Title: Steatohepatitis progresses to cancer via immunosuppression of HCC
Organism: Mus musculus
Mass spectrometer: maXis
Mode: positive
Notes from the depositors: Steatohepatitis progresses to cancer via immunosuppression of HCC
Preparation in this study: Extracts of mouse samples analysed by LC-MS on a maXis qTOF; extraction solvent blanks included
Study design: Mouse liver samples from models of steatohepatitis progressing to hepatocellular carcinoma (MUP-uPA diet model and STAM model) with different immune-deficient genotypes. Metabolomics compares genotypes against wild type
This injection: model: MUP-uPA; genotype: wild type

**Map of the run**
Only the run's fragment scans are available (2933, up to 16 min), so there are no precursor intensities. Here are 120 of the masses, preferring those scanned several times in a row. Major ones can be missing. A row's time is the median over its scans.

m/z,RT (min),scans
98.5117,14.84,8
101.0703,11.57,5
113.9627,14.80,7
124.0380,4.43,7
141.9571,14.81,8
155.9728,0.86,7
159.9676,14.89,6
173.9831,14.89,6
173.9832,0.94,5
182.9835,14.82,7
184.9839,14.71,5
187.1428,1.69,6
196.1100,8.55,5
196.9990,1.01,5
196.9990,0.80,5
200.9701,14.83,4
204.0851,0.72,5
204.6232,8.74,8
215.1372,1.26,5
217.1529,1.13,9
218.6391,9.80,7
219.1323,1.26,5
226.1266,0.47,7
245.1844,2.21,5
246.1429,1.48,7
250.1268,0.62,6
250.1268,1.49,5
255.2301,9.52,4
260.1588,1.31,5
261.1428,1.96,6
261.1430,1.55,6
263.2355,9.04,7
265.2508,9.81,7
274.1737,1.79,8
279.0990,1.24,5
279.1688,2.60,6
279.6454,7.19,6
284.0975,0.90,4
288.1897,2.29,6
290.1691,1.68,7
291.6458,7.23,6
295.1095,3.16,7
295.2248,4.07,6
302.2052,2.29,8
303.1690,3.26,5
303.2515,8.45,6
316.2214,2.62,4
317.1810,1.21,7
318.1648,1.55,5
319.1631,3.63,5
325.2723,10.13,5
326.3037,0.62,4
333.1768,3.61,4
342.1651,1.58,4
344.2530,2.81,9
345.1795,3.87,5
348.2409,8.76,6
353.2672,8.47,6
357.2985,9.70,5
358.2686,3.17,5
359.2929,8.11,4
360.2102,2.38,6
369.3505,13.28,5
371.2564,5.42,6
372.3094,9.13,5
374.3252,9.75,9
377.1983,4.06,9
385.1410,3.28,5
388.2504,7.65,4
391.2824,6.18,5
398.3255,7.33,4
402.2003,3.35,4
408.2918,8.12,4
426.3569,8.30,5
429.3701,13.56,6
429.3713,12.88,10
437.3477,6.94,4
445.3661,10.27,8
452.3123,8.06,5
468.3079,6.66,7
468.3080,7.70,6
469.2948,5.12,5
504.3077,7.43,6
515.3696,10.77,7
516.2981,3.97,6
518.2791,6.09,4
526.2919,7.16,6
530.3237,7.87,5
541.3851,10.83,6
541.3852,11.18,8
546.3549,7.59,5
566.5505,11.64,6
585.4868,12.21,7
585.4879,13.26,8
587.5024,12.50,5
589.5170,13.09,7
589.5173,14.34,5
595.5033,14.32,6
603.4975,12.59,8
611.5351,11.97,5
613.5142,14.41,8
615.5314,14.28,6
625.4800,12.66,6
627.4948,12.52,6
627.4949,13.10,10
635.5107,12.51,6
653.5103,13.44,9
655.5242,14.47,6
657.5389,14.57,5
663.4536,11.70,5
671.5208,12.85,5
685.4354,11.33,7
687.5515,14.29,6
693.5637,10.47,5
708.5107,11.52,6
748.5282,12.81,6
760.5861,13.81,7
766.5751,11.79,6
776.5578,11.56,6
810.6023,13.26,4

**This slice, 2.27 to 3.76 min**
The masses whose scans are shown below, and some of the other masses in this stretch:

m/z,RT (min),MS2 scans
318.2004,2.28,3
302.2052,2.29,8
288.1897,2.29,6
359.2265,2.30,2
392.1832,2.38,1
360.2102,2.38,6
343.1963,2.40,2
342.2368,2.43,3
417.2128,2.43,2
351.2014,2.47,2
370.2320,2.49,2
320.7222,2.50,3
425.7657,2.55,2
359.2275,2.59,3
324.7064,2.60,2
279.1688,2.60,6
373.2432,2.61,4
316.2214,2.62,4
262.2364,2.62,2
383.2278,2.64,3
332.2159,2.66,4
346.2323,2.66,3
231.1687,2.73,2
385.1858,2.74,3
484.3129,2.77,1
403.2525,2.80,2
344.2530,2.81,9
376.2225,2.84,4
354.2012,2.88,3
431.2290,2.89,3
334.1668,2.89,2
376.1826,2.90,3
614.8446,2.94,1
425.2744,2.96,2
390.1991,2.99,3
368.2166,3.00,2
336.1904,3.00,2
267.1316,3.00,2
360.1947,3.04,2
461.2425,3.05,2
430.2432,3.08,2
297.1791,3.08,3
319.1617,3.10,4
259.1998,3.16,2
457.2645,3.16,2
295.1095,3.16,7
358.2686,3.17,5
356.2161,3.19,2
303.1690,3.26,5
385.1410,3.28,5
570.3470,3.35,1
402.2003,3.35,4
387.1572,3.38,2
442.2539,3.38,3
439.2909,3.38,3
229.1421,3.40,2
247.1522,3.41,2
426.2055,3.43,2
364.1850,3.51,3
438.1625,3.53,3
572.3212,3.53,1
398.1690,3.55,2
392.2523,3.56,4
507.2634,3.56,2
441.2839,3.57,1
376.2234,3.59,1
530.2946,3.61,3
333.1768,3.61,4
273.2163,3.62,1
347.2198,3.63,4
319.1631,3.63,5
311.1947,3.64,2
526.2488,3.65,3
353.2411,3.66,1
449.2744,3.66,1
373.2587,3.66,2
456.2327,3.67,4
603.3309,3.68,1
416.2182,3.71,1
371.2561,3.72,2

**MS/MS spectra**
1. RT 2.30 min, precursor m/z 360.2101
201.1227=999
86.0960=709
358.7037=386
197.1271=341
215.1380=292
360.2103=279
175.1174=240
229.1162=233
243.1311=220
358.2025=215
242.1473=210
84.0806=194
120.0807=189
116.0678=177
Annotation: Ion C16H30N3O6+, likely [M+H]+ of C16H29N3O6; structure open. A better scan would help confirm this. Estimated probability 0.81.
Peak formulas, by exact mass: m/z 360.2103 C16H30N3O6+ precursor; m/z 243.1311 C11H19N2O4+; m/z 242.1473 C11H20N3O3+; m/z 229.1162 C10H17N2O4+; m/z 215.1380 C10H19N2O3+; m/z 201.1227 C9H17N2O3+; m/z 197.1271 C10H17N2O2+; m/z 120.0807 C8H10N+; m/z 86.0960 C5H12N+; m/z 84.0806 C5H10N+

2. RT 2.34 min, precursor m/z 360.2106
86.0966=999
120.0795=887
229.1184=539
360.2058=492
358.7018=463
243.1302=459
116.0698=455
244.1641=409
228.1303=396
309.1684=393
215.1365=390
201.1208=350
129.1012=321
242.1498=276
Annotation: Ion C16H30N3O6+, likely [M+H]+ of C16H29N3O6; structure open. A better scan would help confirm this. Estimated probability 0.81.
Peak formulas, by exact mass: m/z 244.1641 C11H22N3O3+; m/z 243.1302 C11H19N2O4+; m/z 229.1184 C10H17N2O4+; m/z 215.1365 C10H19N2O3+; m/z 201.1208 C9H17N2O3+; m/z 129.1012 C6H13N2O+; m/z 120.0795 C8H10N+; m/z 116.0698 C5H10NO2+; m/z 86.0966 C5H12N+

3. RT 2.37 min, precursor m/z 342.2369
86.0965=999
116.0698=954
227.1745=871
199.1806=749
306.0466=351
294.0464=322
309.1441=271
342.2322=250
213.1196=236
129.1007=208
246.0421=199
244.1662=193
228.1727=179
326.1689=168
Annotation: Tentative composition C17H32N3O4+. Estimated probability 0.55.
Candidates for C17H31N3O4 [M+H]+, with the chance of each: Ile-Ile-Pro, CCC(C)C(N)C(=O)NC(C(=O)N1CCCC1C(=O)O)C(C)CC 15%; Ile-Leu-Pro, CCC(C)C(N)C(=O)NC(CC(C)C)C(=O)N1CCCC1C(=O)O 12%; Leu-Ile-Pro, CCC(C)C(NC(=O)C(N)CC(C)C)C(=O)N1CCCC1C(=O)O 12%; Leu-Leu-Pro, CC(C)CC(N)C(=O)NC(CC(C)C)C(=O)N1CCCC1C(=O)O 11%; other 50%
Peak formulas, by exact mass: m/z 342.2322 C17H32N3O4+ precursor; m/z 228.1727 C16H22N+; m/z 227.1745 C12H23N2O2+; m/z 199.1806 C11H23N2O+; m/z 129.1007 C6H13N2O+; m/z 116.0698 C5H10NO2+; m/z 86.0965 C5H12N+

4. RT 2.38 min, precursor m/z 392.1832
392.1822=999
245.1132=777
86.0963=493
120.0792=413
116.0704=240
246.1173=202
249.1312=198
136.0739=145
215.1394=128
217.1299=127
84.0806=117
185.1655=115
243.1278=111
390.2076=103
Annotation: By mass alone: 116.0704 C5H10NO2+, 86.0963 C5H12N+, 84.0806 C5H10N+. Formula: undetermined. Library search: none.

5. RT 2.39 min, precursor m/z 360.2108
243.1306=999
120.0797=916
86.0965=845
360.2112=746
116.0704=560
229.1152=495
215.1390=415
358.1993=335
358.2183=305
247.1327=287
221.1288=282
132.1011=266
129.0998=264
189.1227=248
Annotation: Ion C16H30N3O6+, likely [M+H]+ of C16H29N3O6; structure open. Estimated probability 0.89.
Peak formulas, by exact mass: m/z 360.2112 C16H30N3O6+ precursor; m/z 247.1327 C15H19O3+; m/z 243.1306 C11H19N2O4+; m/z 229.1152 C10H17N2O4+; m/z 215.1390 C10H19N2O3+; m/z 189.1227 C8H17N2O3+; m/z 132.1011 C6H14NO2+; m/z 129.0998 C6H13N2O+; m/z 120.0797 C8H10N+; m/z 116.0704 C5H10NO2+; m/z 86.0965 C5H12N+

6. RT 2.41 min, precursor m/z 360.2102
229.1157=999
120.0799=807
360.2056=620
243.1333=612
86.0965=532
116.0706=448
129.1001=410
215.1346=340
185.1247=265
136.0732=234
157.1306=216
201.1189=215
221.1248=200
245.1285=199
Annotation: Neutral losses: C8H13NO5 to 157.1306. By mass alone: 120.0799 C8H10N+, 116.0706 C5H10NO2+, 86.0965 C5H12N+. Formula: undetermined. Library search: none.

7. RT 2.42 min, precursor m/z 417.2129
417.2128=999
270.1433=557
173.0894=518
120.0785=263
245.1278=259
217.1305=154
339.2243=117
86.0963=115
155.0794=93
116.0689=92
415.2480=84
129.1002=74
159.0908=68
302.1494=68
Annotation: [M+H]+ of C21H28N4O5; probably NC(Cc1ccccc1)C(=O)N1CCCC1C(=O)NCC(=O)N1CCCC1C(=O)O or a near isomer. Estimated probability 0.71. Likely class: Polypeptides.
Peak formulas, by exact mass: m/z 417.2128 C21H29N4O5+ precursor; m/z 302.1494 C16H20N3O3+; m/z 270.1433 C12H20N3O4+; m/z 245.1278 C14H17N2O2+; m/z 217.1305 C13H17N2O+; m/z 173.0894 C7H13N2O3+; m/z 159.0908 C10H11N2+; m/z 155.0794 C7H11N2O2+; m/z 129.1002 C6H13N2O+; m/z 120.0785 C8H10N+; m/z 116.0689 C5H10NO2+; m/z 86.0963 C5H12N+

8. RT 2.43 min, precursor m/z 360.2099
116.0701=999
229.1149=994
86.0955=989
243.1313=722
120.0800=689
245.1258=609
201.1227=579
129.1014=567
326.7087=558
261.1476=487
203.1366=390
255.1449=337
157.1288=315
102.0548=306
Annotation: Ion C16H30N3O6+, likely [M+H]+ of C16H29N3O6; structure open. A better scan would help confirm this. Estimated probability 0.84.
Peak formulas, by exact mass: m/z 245.1258 C14H17N2O2+; m/z 243.1313 C11H19N2O4+; m/z 229.1149 C10H17N2O4+; m/z 203.1366 C9H19N2O3+; m/z 201.1227 C9H17N2O3+; m/z 129.1014 C6H13N2O+; m/z 120.0800 C8H10N+; m/z 116.0701 C5H10NO2+; m/z 102.0548 C4H8NO2+; m/z 86.0955 C5H12N+

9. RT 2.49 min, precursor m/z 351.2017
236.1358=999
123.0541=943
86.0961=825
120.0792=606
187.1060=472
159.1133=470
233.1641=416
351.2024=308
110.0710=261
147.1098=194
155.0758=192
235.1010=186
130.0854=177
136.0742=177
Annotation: Ion C17H27N4O4+, likely [M+H]+ of C17H26N4O4; structure open. A better scan would help confirm this. Estimated probability 0.71.
Peak formulas, by exact mass: m/z 351.2024 C17H27N4O4+ precursor; m/z 236.1358 C12H18N3O2+; m/z 233.1641 C14H21N2O+; m/z 187.1060 C8H15N2O3+; m/z 136.0742 C8H10NO+; m/z 130.0854 C6H12NO2+; m/z 123.0541 C6H7N2O+; m/z 120.0792 C8H10N+; m/z 110.0710 C5H8N3+; m/z 86.0961 C5H12N+

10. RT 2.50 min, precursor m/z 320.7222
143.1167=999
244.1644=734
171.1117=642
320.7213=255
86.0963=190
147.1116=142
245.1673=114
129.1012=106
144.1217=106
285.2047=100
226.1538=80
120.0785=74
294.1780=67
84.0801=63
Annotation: By mass alone: 86.0963 C5H12N+, 84.0801 C5H10N+. Formula: undetermined. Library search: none.

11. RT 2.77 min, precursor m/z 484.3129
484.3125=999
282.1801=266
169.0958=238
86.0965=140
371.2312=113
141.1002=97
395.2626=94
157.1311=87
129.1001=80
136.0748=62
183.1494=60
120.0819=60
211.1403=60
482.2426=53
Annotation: Ion C23H42N5O6+, likely [M+H]+ of C23H41N5O6; structure open. Estimated probability 0.92. Likely class: Polypeptides.
Peak formulas, by exact mass: m/z 484.3125 C23H42N5O6+ precursor; m/z 395.2626 C20H35N4O4+; m/z 371.2312 C22H31N2O3+; m/z 282.1801 C14H24N3O3+; m/z 211.1403 C6H19N4O4+; m/z 183.1494 C10H19N2O+; m/z 169.0958 C8H13N2O2+; m/z 141.1002 C7H13N2O+; m/z 136.0748 C8H10NO+; m/z 86.0965 C5H12N+

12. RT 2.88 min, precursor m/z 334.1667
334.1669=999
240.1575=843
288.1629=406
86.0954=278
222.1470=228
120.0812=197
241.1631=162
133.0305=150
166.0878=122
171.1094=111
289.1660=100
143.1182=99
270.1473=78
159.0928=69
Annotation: Ion C15H28NO5S+, likely [M+H]+ of C15H27NO5S; structure open. Estimated probability 0.91. Likely class: Carboxylic acids and derivatives.
Candidates for C15H27NO5S [M+H]+, with the chance of each: CSCCC(NC(=O)CCCCCCCCC(=O)O)C(=O)O (in silico) 16%; other 84%
Peak formulas, by exact mass: m/z 334.1669 C15H28NO5S+ precursor; m/z 288.1629 C14H26NO3S+; m/z 240.1575 C13H22NO3+; m/z 222.1470 C13H20NO2+; m/z 166.0878 C6H16NO2S+; m/z 133.0305 C5H9O2S+; m/z 120.0812 C8H10N+; m/z 86.0954 C5H12N+

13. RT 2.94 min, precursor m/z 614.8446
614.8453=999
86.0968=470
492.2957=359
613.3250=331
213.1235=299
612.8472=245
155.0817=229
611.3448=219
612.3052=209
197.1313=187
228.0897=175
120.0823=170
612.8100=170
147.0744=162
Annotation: By mass alone: 147.0744 C5H11N2O3+, 86.0968 C5H12N+. Formula: undetermined. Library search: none.

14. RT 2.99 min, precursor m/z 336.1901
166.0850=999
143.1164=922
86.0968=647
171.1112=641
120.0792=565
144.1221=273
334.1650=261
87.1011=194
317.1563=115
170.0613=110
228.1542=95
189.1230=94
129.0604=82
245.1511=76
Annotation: Ion C17H26N3O4+, likely [M+H]+ of C17H25N3O4; structure open. Estimated probability 0.95.
Candidates for C17H25N3O4 [M+H]+, with the chance of each: Gly-Leu-Phe, CC(C)CC(NC(=O)CN)C(=O)NC(Cc1ccccc1)C(=O)O 30%; Gly-Ile-Phe, CCC(C)C(NC(=O)CN)C(=O)NC(Cc1ccccc1)C(=O)O 7%; other 63%
Peak formulas, by exact mass: m/z 245.1511 C16H21O2+; m/z 189.1230 C8H17N2O3+; m/z 171.1112 C8H15N2O2+; m/z 166.0850 C9H12NO2+; m/z 143.1164 C7H15N2O+; m/z 120.0792 C8H10N+; m/z 86.0968 C5H12N+

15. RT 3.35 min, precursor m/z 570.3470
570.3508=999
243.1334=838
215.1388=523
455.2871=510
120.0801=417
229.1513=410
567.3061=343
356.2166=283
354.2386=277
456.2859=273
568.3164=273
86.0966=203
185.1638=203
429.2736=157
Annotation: By mass alone: 120.0801 C8H10N+, 86.0966 C5H12N+. Formula: undetermined. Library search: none.

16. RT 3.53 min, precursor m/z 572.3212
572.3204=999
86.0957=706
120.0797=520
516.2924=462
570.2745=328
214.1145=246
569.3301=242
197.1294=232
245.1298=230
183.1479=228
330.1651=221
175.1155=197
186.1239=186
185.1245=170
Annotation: By mass alone: 86.0957 C5H12N+. Formula: undetermined. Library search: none.

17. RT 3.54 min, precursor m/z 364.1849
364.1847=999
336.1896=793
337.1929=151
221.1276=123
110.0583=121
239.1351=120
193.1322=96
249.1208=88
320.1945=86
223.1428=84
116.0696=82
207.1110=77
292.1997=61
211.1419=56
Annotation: Ion formula C18H26N3O5+; adduct and structure open. Estimated probability 0.92.
Peak formulas, by exact mass: m/z 364.1847 C18H26N3O5+ precursor; m/z 336.1896 C17H26N3O4+; m/z 320.1945 C17H26N3O3+; m/z 292.1997 C16H26N3O2+; m/z 249.1208 C13H17N2O3+; m/z 239.1351 C12H19N2O3+; m/z 223.1428 C12H19N2O2+; m/z 221.1276 C12H17N2O2+; m/z 211.1419 C11H19N2O2+; m/z 207.1110 C11H15N2O2+; m/z 193.1322 C11H17N2O+; m/z 116.0696 C5H10NO2+; m/z 110.0583 C6H8NO+

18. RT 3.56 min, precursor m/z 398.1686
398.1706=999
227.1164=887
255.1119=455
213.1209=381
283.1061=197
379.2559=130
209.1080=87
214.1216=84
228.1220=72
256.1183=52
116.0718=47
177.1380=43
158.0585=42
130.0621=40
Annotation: Ion C21H24N3O5+, likely [M+H]+ of C21H23N3O5; structure open. Estimated probability 0.81.
Candidates for C21H23N3O5 [M+H]+, with the chance of each: O=C(Cc1c[nH]c2ccccc12)C(=O)N1CCCC1C(=O)N1CCCC1C(=O)O (in silico) 21%; other 79%
Peak formulas, by exact mass: m/z 398.1706 C21H24N3O5+ precursor; m/z 283.1061 C16H15N2O3+; m/z 255.1119 C15H15N2O2+; m/z 227.1164 C14H15N2O+; m/z 213.1209 C10H17N2O3+; m/z 177.1380 C11H17N2+; m/z 158.0585 C10H8NO+

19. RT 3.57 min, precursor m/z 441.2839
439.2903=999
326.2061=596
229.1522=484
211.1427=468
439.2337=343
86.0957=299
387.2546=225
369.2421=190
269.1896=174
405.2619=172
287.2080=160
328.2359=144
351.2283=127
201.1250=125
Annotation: Neutral losses: 2 H2O to 405.2619. By mass alone: 86.0957 C5H12N+. Formula: undetermined. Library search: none.

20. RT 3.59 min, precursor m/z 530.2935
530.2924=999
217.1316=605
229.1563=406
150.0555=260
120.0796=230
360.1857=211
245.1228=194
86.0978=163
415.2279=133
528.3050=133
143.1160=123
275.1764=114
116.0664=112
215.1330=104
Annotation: Ion C27H40N5O6+, likely [M+H]+ of C27H39N5O6; structure open. Estimated probability 0.83. Likely class: Polypeptides. A better scan would help confirm this.
Candidates for C27H39N5O6 [M+H]+, with the chance of each: CCC(C)C(NC(=O)C1CCCN1C(=O)C(Cc1ccccc1)NC(=O)C1CCCN1C(=O)CN)C(=O)O 40%; CC(C)CC(NC(=O)C1CCCN1C(=O)C(Cc1ccccc1)NC(=O)C1CCCN1C(=O)CN)C(=O)O 17%; other 43%
Peak formulas, by exact mass: m/z 530.2924 C27H40N5O6+ precursor; m/z 415.2279 C22H31N4O4+; m/z 275.1764 C21H23+; m/z 245.1228 C9H17N4O4+; m/z 229.1563 C16H21O+; m/z 217.1316 C13H17N2O+; m/z 143.1160 C7H15N2O+; m/z 120.0796 C8H10N+

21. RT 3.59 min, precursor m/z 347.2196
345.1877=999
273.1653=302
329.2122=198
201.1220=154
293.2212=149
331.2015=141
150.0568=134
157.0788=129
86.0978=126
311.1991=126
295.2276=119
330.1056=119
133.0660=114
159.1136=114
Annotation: Neutral losses: 2 H2O to 311.1991. Formula: undetermined. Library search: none.

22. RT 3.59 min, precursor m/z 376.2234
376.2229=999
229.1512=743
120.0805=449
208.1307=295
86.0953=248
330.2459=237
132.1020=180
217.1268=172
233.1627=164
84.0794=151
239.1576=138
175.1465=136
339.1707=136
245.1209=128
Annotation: Ion C20H30N3O4+, likely [M+H]+ of C20H29N3O4; structure open. A better scan would help confirm this. Estimated probability 0.76.
Candidates for C20H29N3O4 [M+H]+, with the chance of each: Phe-Pro-Ile, CCC(C)C(NC(=O)C1CCCN1C(=O)C(N)Cc1ccccc1)C(=O)O 28%; CC(C)C(NC(=O)C1CCN(C(=O)C(N)Cc2ccccc2)CC1)C(=O)O 5%; other 67%
Peak formulas, by exact mass: m/z 376.2229 C20H30N3O4+ precursor; m/z 233.1627 C14H21N2O+; m/z 229.1512 C11H21N2O3+; m/z 208.1307 C12H18NO2+; m/z 175.1465 C13H19+; m/z 132.1020 C6H14NO2+; m/z 120.0805 C8H10N+; m/z 86.0953 C5H12N+; m/z 84.0794 C5H10N+

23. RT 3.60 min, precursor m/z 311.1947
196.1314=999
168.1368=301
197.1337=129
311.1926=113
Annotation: Ion C16H27N2O4+, likely [M+H]+ of C16H26N2O4; structure open. Estimated probability 0.82. Likely class: Carboxylic acids and derivatives.
Candidates for C16H26N2O4 [M+H]+, with the chance of each: CC(C)(C)CC(=O)N1CCCC1C(=O)N1CCC(C(=O)O)C1 13%; CCCCCC(=O)N1CCCC1C(=O)N1CCCC1C(=O)O (in silico) 6%; other 81%
Peak formulas, by exact mass: m/z 311.1926 C16H27N2O4+ precursor; m/z 196.1314 C11H18NO2+; m/z 168.1368 C10H18NO+

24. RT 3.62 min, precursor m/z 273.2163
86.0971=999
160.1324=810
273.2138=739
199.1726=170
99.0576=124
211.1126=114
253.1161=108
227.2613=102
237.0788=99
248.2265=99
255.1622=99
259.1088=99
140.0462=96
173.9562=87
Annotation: Ion C14H29N2O3+, likely [M+H]+ of C14H28N2O3; structure open. A better scan would help confirm this. Estimated probability 0.83.
Peak formulas, by exact mass: m/z 273.2138 C14H29N2O3+ precursor; m/z 160.1324 C8H18NO2+; m/z 86.0971 C5H12N+

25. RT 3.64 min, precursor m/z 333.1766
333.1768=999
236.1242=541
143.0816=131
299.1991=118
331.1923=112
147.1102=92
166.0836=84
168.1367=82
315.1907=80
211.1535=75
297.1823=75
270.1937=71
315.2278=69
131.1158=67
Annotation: Comes out with scan 23, and the two masses fit one molecule, C16H26N2O4, as [M+H]+ there and [M+Na]+ here. So this ion is probably C16H26N2NaO4+.
Peak formulas, by exact mass: m/z 333.1768 C16H26N2NaO4+ precursor; m/z 168.1367 C10H18NO+; m/z 147.1102 C6H15N2O2+; m/z 131.1158 C6H15N2O+

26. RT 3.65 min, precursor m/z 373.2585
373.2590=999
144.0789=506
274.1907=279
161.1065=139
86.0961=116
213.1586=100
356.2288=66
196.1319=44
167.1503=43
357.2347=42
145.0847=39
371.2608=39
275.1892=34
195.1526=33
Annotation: Ion C21H33N4O2+, likely [M+H]+ of C21H32N4O2; structure open. Estimated probability 0.90. Likely class: Carboxylic acids and derivatives.
Peak formulas, by exact mass: m/z 373.2590 C21H33N4O2+ precursor; m/z 356.2288 C21H30N3O2+; m/z 274.1907 C16H24N3O+; m/z 213.1586 C11H21N2O2+; m/z 196.1319 C11H18NO2+; m/z 161.1065 C10H13N2+; m/z 144.0789 C10H10N+; m/z 86.0961 C5H12N+

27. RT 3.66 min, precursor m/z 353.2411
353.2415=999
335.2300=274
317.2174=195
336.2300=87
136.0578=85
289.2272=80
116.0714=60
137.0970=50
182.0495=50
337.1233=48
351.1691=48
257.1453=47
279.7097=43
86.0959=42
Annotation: Neutral losses: H2O to 335.2300, 2 H2O to 317.2174. By mass alone: 86.0959 C5H12N+. Formula: undetermined. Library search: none.

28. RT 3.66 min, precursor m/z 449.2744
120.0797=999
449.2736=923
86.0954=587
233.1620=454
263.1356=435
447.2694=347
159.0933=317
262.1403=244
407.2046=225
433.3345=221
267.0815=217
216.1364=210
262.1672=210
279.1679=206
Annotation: Tentative composition C23H37N4O5+. A better scan would help confirm this. Estimated probability 0.76.
Peak formulas, by exact mass: m/z 449.2736 C23H37N4O5+ precursor; m/z 279.1679 C15H23N2O3+; m/z 233.1620 C14H21N2O+; m/z 216.1364 C14H18NO+; m/z 120.0797 C8H10N+; m/z 86.0954 C5H12N+

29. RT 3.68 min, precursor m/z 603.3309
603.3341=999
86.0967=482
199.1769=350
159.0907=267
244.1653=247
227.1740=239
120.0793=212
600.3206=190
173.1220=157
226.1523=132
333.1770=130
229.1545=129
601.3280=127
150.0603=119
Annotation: By mass alone: 86.0967 C5H12N+. Formula: undetermined. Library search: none.

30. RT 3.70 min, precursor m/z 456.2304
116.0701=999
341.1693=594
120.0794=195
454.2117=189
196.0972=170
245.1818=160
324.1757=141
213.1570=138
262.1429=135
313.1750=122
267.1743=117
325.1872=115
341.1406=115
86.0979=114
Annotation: By mass alone: 116.0701 C5H10NO2+. Formula candidates: C25H34N3O3S+ 0.17. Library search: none.

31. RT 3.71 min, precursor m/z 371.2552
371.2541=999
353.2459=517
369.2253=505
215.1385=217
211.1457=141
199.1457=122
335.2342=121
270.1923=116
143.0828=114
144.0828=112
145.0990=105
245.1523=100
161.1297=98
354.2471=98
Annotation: Neutral losses: H2O to 353.2459, 2 H2O to 335.2342. Formula: undetermined. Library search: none.

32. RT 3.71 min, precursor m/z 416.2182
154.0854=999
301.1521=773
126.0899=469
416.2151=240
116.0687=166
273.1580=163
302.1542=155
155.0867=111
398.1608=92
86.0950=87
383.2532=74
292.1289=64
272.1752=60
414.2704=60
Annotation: Tentative composition C22H30N3O5+. A better scan would help confirm this. Estimated probability 0.68.
Peak formulas, by exact mass: m/z 416.2151 C22H30N3O5+ precursor; m/z 301.1521 C17H21N2O3+; m/z 273.1580 C16H21N2O2+; m/z 272.1752 C16H22N3O+; m/z 154.0854 C8H12NO2+; m/z 126.0899 C7H12NO+; m/z 116.0687 C5H10NO2+; m/z 86.0950 C5H12N+

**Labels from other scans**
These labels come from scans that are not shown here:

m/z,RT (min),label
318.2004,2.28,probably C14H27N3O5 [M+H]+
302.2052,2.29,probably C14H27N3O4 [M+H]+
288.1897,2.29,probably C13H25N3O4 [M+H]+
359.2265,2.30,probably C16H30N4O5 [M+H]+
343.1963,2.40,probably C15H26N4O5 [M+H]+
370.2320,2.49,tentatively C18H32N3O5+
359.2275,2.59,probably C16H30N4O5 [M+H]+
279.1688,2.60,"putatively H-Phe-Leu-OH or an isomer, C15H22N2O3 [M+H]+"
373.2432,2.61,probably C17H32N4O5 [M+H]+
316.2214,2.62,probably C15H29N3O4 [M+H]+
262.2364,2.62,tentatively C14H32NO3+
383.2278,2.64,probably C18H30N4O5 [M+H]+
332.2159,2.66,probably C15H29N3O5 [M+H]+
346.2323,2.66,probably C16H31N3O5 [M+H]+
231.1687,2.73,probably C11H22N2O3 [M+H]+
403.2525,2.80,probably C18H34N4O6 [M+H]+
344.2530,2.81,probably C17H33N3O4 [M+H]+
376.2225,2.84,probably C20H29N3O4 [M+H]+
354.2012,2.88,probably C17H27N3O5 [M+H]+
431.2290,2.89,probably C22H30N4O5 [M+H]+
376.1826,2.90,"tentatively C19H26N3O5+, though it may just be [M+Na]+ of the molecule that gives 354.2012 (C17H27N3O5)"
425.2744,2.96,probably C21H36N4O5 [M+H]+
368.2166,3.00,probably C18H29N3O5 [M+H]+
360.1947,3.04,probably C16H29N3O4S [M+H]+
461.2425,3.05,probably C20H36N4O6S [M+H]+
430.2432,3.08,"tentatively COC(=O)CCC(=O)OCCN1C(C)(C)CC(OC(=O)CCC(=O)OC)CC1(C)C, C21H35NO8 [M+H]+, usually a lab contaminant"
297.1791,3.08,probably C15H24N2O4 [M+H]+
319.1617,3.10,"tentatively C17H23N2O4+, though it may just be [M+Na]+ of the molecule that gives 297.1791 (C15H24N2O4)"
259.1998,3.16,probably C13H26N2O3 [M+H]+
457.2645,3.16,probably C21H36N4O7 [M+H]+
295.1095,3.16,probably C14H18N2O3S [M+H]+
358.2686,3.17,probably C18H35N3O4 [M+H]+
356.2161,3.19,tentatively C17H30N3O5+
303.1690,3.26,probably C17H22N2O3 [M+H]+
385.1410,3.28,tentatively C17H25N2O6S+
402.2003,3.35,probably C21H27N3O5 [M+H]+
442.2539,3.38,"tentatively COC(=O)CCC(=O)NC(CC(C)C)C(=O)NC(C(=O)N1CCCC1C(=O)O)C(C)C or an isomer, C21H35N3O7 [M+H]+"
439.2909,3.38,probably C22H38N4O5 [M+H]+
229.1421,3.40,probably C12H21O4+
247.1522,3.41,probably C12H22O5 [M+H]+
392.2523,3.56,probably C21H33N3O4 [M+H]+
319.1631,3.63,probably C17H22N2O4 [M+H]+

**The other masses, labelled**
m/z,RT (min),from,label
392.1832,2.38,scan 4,no label
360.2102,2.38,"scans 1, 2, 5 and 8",probably C16H29N3O6 [M+H]+
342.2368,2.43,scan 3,tentatively C17H32N3O4+
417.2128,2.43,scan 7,"likely NC(Cc1ccccc1)C(=O)N1CCCC1C(=O)NCC(=O)N1CCCC1C(=O)O or an isomer, C21H28N4O5 [M+H]+"
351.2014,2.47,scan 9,probably C17H26N4O4 [M+H]+
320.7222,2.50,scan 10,no label
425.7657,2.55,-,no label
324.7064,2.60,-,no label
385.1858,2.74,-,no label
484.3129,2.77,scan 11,probably C23H41N5O6 [M+H]+
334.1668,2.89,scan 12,probably C15H27NO5S [M+H]+
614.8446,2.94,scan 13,no label
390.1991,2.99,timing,probably [M+Na]+ of the molecule that gives 368.2166 (C18H29N3O5)
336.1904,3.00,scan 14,probably C17H25N3O4 [M+H]+
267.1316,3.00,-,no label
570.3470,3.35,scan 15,no label
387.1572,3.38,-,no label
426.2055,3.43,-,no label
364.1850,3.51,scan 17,C18H26N3O5+
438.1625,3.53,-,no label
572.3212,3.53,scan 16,no label
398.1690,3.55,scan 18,probably C21H23N3O5 [M+H]+
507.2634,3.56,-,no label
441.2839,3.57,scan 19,no label
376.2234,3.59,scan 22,probably C20H29N3O4 [M+H]+
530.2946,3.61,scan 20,probably C27H39N5O6 [M+H]+
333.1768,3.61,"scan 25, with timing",probably [M+Na]+ of the molecule that gives 311.1947 (C16H26N2O4)
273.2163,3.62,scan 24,probably C14H28N2O3 [M+H]+
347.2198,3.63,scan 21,no label
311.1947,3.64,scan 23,probably C16H26N2O4 [M+H]+
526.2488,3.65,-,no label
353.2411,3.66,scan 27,no label
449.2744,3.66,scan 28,tentatively C23H37N4O5+
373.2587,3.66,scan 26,probably C21H32N4O2 [M+H]+
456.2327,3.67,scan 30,no label
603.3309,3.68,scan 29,no label
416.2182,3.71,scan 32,tentatively C22H30N3O5+
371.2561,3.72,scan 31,no label

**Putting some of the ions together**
- At 3.00 min, 2 masses probably come from one molecule, C18H29N3O5: 368.2166 [M+H]+ and 390.1991 [M+Na]+.
- At 3.64 min, 2 masses probably come from one molecule, C16H26N2O4: 311.1947 [M+H]+ and 333.1768 [M+Na]+.